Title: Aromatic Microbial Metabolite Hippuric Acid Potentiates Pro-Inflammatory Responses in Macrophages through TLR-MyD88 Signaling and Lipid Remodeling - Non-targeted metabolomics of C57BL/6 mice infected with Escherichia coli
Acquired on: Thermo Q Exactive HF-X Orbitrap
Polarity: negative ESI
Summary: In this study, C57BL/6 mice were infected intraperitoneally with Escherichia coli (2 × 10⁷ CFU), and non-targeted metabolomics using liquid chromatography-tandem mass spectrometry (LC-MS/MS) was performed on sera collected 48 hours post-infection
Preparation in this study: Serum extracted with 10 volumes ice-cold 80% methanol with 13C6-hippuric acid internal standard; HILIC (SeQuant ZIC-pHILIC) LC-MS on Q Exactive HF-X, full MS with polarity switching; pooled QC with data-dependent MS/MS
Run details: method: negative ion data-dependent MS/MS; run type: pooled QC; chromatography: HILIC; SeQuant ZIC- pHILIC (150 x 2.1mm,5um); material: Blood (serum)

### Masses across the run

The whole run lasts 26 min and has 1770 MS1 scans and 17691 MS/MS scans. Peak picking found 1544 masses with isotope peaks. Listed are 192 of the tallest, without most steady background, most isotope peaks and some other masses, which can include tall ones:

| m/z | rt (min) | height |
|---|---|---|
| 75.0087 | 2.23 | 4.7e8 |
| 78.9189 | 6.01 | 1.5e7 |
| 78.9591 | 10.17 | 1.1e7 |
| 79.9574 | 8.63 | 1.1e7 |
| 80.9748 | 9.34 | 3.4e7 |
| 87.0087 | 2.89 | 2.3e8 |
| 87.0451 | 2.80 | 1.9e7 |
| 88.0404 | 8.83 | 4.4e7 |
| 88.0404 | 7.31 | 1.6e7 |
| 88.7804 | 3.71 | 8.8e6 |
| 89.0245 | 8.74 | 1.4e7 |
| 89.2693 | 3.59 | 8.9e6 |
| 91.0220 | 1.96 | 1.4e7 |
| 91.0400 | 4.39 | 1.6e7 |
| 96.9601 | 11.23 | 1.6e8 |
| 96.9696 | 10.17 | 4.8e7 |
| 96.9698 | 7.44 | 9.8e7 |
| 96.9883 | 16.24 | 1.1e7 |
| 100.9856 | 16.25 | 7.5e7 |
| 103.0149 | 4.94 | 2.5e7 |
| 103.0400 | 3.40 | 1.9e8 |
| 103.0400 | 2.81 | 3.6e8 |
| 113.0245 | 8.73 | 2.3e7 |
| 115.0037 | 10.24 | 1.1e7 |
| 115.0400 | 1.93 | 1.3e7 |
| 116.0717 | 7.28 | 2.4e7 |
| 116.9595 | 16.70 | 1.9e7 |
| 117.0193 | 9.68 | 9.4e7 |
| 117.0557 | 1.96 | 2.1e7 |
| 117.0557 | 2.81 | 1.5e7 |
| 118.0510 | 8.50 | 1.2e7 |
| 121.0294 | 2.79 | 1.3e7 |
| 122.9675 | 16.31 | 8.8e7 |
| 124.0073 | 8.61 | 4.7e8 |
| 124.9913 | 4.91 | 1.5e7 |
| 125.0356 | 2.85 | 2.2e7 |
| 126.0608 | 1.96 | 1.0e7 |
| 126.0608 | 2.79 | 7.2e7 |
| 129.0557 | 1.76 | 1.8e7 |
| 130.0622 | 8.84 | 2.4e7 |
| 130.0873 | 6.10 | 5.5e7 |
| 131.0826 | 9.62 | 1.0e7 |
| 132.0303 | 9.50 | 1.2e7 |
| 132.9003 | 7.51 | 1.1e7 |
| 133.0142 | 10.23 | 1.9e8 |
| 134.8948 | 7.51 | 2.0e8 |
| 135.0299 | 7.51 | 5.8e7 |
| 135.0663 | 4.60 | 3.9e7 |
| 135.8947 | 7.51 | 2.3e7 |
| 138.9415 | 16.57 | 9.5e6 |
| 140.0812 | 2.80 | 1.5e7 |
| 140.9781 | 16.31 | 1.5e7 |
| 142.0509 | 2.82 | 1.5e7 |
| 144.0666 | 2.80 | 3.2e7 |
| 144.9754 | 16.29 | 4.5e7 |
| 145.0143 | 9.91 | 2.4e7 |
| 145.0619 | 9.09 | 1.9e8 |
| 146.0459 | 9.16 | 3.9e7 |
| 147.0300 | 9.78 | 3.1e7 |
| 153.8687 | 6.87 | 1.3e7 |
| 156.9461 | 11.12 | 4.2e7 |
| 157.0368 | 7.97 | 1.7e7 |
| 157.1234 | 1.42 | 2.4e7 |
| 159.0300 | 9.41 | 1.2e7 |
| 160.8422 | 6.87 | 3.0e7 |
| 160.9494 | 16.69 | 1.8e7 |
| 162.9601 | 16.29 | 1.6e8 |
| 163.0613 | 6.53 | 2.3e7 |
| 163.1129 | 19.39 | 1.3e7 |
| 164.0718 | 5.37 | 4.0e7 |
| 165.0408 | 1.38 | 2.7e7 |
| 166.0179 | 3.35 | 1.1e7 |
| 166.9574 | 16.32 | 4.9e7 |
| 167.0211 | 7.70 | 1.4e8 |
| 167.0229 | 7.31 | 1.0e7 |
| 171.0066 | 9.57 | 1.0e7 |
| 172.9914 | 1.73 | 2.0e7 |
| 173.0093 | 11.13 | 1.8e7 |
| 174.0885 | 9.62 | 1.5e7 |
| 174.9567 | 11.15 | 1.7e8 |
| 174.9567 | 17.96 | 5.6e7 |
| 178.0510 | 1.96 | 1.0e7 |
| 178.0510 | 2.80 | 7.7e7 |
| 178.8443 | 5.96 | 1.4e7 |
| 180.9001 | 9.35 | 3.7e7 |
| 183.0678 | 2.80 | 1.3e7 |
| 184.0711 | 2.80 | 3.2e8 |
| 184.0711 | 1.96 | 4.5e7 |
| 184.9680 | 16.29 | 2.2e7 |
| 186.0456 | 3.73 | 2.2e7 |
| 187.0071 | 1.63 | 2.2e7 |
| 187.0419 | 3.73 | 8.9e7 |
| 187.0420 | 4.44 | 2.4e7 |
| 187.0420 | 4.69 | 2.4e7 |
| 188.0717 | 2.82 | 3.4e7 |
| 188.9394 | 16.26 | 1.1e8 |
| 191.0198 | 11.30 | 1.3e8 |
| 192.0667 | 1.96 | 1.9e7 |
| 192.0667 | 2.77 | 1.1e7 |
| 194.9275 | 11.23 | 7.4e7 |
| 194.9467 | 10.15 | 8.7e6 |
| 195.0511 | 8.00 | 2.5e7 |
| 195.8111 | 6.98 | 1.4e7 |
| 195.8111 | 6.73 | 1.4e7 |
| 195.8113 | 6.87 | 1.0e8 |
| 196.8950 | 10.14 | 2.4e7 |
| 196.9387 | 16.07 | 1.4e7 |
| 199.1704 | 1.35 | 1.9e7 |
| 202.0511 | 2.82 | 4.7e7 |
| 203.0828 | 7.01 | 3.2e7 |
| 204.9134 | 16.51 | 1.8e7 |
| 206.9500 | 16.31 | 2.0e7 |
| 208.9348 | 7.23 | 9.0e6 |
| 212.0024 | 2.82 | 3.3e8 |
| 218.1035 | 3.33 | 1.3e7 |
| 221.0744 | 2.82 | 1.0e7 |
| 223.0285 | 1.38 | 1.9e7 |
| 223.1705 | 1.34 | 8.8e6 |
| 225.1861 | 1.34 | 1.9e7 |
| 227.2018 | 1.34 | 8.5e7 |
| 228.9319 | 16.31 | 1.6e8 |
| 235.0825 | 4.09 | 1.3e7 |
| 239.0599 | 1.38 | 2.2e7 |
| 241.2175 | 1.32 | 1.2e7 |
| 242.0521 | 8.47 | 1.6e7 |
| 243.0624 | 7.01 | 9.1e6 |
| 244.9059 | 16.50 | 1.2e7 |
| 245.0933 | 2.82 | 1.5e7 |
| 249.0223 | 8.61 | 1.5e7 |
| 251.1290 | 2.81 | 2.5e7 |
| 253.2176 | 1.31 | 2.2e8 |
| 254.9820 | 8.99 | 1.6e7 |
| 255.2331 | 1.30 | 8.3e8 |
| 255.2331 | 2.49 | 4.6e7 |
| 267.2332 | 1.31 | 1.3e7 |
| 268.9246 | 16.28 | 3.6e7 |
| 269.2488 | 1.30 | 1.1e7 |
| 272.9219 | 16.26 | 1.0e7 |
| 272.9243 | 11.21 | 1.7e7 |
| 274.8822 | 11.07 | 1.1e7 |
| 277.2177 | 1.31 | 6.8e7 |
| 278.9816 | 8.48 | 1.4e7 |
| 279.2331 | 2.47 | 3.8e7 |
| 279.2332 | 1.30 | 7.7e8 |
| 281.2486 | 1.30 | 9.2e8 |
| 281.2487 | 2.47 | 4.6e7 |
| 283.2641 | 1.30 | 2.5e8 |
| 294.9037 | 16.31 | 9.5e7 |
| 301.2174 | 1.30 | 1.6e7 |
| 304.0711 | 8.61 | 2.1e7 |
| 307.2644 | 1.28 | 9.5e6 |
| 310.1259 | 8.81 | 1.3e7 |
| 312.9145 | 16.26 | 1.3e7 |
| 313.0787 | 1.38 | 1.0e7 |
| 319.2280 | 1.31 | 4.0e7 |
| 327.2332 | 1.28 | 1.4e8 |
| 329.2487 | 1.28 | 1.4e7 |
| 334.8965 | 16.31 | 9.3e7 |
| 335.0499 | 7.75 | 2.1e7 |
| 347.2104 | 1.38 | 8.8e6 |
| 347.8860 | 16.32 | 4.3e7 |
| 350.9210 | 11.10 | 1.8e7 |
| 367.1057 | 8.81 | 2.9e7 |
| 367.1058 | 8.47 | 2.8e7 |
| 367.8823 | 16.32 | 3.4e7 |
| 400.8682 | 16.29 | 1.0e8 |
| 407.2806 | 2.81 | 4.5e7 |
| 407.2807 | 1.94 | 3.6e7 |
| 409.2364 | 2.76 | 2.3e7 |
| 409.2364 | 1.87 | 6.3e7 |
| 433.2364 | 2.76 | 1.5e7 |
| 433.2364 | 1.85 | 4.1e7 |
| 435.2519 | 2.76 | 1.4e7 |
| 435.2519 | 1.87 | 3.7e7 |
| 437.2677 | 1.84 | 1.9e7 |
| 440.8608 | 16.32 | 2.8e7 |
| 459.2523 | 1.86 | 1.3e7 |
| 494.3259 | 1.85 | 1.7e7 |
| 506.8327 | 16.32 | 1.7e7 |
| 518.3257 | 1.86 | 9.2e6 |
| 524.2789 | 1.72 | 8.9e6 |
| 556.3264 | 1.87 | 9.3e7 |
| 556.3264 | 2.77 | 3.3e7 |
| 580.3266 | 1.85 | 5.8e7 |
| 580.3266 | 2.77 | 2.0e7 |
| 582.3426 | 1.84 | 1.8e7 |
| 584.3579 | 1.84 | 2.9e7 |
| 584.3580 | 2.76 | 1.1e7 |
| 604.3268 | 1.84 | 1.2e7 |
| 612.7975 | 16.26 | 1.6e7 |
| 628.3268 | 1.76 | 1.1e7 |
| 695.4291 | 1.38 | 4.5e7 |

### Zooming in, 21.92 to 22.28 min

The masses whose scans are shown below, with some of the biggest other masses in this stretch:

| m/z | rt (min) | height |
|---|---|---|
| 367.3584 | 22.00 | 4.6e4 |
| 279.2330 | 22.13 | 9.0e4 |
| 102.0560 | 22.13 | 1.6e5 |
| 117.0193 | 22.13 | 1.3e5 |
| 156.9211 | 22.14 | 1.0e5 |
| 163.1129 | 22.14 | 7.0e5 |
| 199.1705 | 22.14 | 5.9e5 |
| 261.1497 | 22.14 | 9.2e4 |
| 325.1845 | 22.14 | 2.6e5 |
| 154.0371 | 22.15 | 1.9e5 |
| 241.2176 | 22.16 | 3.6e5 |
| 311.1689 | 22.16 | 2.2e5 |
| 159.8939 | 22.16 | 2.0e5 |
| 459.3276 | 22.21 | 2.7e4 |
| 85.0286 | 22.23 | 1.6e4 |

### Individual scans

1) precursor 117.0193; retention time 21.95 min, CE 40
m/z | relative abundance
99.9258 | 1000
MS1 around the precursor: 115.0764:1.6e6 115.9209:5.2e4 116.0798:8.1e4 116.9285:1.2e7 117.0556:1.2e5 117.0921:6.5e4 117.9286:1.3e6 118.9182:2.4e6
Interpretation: Best ion formula, uncertain: C4H5O4-. The spectrum may be mixed.

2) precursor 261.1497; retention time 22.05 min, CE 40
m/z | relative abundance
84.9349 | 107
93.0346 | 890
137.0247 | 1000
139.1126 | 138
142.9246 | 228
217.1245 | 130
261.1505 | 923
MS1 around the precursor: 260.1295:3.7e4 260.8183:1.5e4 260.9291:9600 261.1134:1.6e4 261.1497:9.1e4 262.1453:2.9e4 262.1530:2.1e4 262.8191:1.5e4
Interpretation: Fragment formulas: 139.1126 C9H15O-, 137.0247 C7H5O3-, 93.0346 C6H5O-. Tentatively Homosalate, CC1CC(OC(=O)c2ccccc2O)CC(C)(C)C1 or a related isomer (C16H22O3, [M-H]-).
Possible structures for C16H22O3 [M-H]- (probability): Homosalate, CC1CC(OC(=O)c2ccccc2O)CC(C)(C)C1 (0.46) | none of these (0.54)

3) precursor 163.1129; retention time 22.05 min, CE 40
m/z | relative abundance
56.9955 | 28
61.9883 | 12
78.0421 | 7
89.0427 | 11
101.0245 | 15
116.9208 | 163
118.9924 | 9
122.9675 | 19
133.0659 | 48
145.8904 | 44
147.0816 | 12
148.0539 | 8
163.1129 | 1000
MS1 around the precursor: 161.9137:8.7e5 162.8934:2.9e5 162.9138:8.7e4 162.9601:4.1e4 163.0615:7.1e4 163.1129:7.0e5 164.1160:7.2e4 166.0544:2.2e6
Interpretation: Ion C11H15O-, likely [M-H]- of C11H16O; structure open.

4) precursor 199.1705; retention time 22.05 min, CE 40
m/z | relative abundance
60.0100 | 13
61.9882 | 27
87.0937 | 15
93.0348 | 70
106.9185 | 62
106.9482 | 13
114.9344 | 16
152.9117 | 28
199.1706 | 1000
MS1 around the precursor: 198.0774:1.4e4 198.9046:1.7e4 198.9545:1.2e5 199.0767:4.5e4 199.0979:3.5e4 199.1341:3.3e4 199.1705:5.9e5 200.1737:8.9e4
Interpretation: Best ion formula, uncertain: C12H23O2-.

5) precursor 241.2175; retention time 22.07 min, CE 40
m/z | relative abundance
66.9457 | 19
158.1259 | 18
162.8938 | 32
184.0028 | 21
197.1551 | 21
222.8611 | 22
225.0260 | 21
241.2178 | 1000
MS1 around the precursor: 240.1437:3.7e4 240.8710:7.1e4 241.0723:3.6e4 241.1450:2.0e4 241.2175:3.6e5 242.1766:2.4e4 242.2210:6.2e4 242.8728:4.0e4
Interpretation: Ion C15H29O2-, likely [M-H]- of C15H30O2; structure open.

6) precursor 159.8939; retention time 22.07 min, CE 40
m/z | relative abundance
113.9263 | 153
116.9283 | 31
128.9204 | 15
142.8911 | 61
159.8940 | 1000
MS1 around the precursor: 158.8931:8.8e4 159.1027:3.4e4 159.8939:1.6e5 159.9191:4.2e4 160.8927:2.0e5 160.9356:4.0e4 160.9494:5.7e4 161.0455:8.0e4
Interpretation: Likely inorganic or metal-containing ion.

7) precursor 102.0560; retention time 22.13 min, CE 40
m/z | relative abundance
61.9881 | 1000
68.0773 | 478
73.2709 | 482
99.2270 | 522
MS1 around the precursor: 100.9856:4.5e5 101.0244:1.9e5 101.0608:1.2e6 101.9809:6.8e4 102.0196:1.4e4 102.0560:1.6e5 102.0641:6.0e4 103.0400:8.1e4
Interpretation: Ion formula C4H8NO2-; adduct and structure open. This scan alone may not settle the call. Some main peaks are unassigned, so the spectrum may be mixed.

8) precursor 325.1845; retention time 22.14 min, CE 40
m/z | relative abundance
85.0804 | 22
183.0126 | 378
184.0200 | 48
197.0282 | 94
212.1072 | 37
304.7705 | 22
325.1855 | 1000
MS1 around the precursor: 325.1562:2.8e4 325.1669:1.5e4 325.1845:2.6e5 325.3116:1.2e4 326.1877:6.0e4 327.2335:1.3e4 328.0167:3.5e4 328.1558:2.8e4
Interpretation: Tentatively 4-dodecan-6-ylbenzenesulfonic acid, CCCCCCC(CCCCC)c1ccc(S(=O)(=O)O)cc1 or a related isomer (C18H30O3S, [M-H]-). Likely class: Benzene and substituted derivatives.

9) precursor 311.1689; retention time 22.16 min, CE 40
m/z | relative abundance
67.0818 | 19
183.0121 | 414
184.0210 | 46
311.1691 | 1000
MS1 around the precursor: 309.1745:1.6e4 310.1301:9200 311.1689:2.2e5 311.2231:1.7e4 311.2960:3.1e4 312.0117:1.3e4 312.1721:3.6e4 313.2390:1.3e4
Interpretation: [M-H]- of C17H28O3S; probably C11-LAS, CCCCCCC(CCCC)c1ccc(S(=O)(=O)O)cc1 or a near isomer. Likely class: Benzene and substituted derivatives.

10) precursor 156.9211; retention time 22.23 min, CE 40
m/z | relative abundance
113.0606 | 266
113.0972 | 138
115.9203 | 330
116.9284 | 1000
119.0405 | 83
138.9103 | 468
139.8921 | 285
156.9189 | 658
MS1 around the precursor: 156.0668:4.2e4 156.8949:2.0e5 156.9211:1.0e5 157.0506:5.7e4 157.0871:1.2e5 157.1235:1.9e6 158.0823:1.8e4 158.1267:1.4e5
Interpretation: Likely inorganic or metal-containing ion. The spectrum may be mixed.

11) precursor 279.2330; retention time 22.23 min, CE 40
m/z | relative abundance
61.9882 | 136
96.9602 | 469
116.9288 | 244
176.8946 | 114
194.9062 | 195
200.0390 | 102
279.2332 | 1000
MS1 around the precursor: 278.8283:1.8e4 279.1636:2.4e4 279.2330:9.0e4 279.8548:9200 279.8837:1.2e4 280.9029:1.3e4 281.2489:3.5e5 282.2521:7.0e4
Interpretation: Best ion formula, uncertain: C18H31O2-.

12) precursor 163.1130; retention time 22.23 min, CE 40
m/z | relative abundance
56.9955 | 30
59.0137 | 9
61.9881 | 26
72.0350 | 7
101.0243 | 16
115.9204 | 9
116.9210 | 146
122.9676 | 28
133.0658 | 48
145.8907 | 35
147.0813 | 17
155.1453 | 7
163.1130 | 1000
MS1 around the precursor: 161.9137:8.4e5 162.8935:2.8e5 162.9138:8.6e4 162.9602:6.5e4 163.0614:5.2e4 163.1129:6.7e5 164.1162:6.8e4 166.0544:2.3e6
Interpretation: Assigned product ions: 147.0813 C10H11O-, 133.0658 C9H9O-. Ion formula C11H15O-; adduct and structure open.

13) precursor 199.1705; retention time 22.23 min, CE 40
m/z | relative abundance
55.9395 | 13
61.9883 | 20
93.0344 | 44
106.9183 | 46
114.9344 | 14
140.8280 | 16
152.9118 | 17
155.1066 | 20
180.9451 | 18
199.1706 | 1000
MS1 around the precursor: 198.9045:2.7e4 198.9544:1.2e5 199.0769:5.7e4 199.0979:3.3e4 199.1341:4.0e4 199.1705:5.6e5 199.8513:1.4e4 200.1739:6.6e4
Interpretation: Best ion formula, uncertain: C12H23O2-.

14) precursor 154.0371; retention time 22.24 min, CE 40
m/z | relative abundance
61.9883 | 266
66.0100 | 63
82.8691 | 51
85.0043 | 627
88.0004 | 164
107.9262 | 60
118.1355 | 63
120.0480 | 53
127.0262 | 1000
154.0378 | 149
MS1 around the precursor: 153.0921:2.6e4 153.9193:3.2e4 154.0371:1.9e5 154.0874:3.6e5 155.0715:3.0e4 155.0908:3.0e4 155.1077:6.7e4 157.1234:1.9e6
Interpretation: Losses from the precursor: HCN to 127.0262. The spectrum may be mixed.

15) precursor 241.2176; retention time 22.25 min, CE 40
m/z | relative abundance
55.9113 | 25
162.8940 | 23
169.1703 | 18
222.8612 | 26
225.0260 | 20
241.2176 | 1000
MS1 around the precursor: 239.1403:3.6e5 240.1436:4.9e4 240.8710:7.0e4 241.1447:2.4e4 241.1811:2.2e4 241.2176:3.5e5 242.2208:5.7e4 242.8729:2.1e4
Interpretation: Best ion formula, uncertain: C15H29O2-.

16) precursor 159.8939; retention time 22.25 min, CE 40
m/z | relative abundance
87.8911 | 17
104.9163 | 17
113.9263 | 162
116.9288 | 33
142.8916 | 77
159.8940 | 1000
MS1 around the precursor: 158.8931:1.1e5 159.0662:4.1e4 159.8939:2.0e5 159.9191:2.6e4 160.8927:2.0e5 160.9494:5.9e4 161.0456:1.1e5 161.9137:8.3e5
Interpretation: Likely inorganic or metal-containing ion.

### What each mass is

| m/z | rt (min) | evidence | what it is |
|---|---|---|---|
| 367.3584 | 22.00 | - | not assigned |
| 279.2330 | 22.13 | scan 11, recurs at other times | tentatively C18H31O2- (perhaps background, or a peak's tail) |
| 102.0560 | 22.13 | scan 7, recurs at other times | probably C4H8NO2- (the spectrum may be mixed) (perhaps background, or a peak's tail) |
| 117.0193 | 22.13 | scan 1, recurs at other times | tentatively C4H5O4- (the spectrum may be mixed) (perhaps background, or a peak's tail) |
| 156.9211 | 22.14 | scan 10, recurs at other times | probably an inorganic or metal-containing ion (perhaps background, or a peak's tail) |
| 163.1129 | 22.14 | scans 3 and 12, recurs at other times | probably C11H16O [M-H]- (perhaps background, or a peak's tail) |
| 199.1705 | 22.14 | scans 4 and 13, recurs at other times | tentatively C12H23O2- (perhaps background, or a peak's tail) |
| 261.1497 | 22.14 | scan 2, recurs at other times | tentatively Homosalate or an isomer, C16H22O3 [M-H]-, usually a lab contaminant (perhaps background, or a peak's tail) |
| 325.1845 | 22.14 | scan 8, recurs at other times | tentatively 4-dodecan-6-ylbenzenesulfonic acid or an isomer, C18H30O3S [M-H]-, usually a lab contaminant (perhaps background, or a peak's tail) |
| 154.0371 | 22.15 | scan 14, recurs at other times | not assigned (perhaps background, or a peak's tail) |
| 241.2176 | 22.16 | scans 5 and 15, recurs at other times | probably C15H30O2 [M-H]- (perhaps background, or a peak's tail) |
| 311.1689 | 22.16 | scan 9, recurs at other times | likely C11-LAS or an isomer, C17H28O3S [M-H]-, usually a lab contaminant (perhaps background, or a peak's tail) |
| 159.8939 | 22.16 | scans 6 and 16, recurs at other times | probably an inorganic or metal-containing ion (perhaps background, or a peak's tail) |
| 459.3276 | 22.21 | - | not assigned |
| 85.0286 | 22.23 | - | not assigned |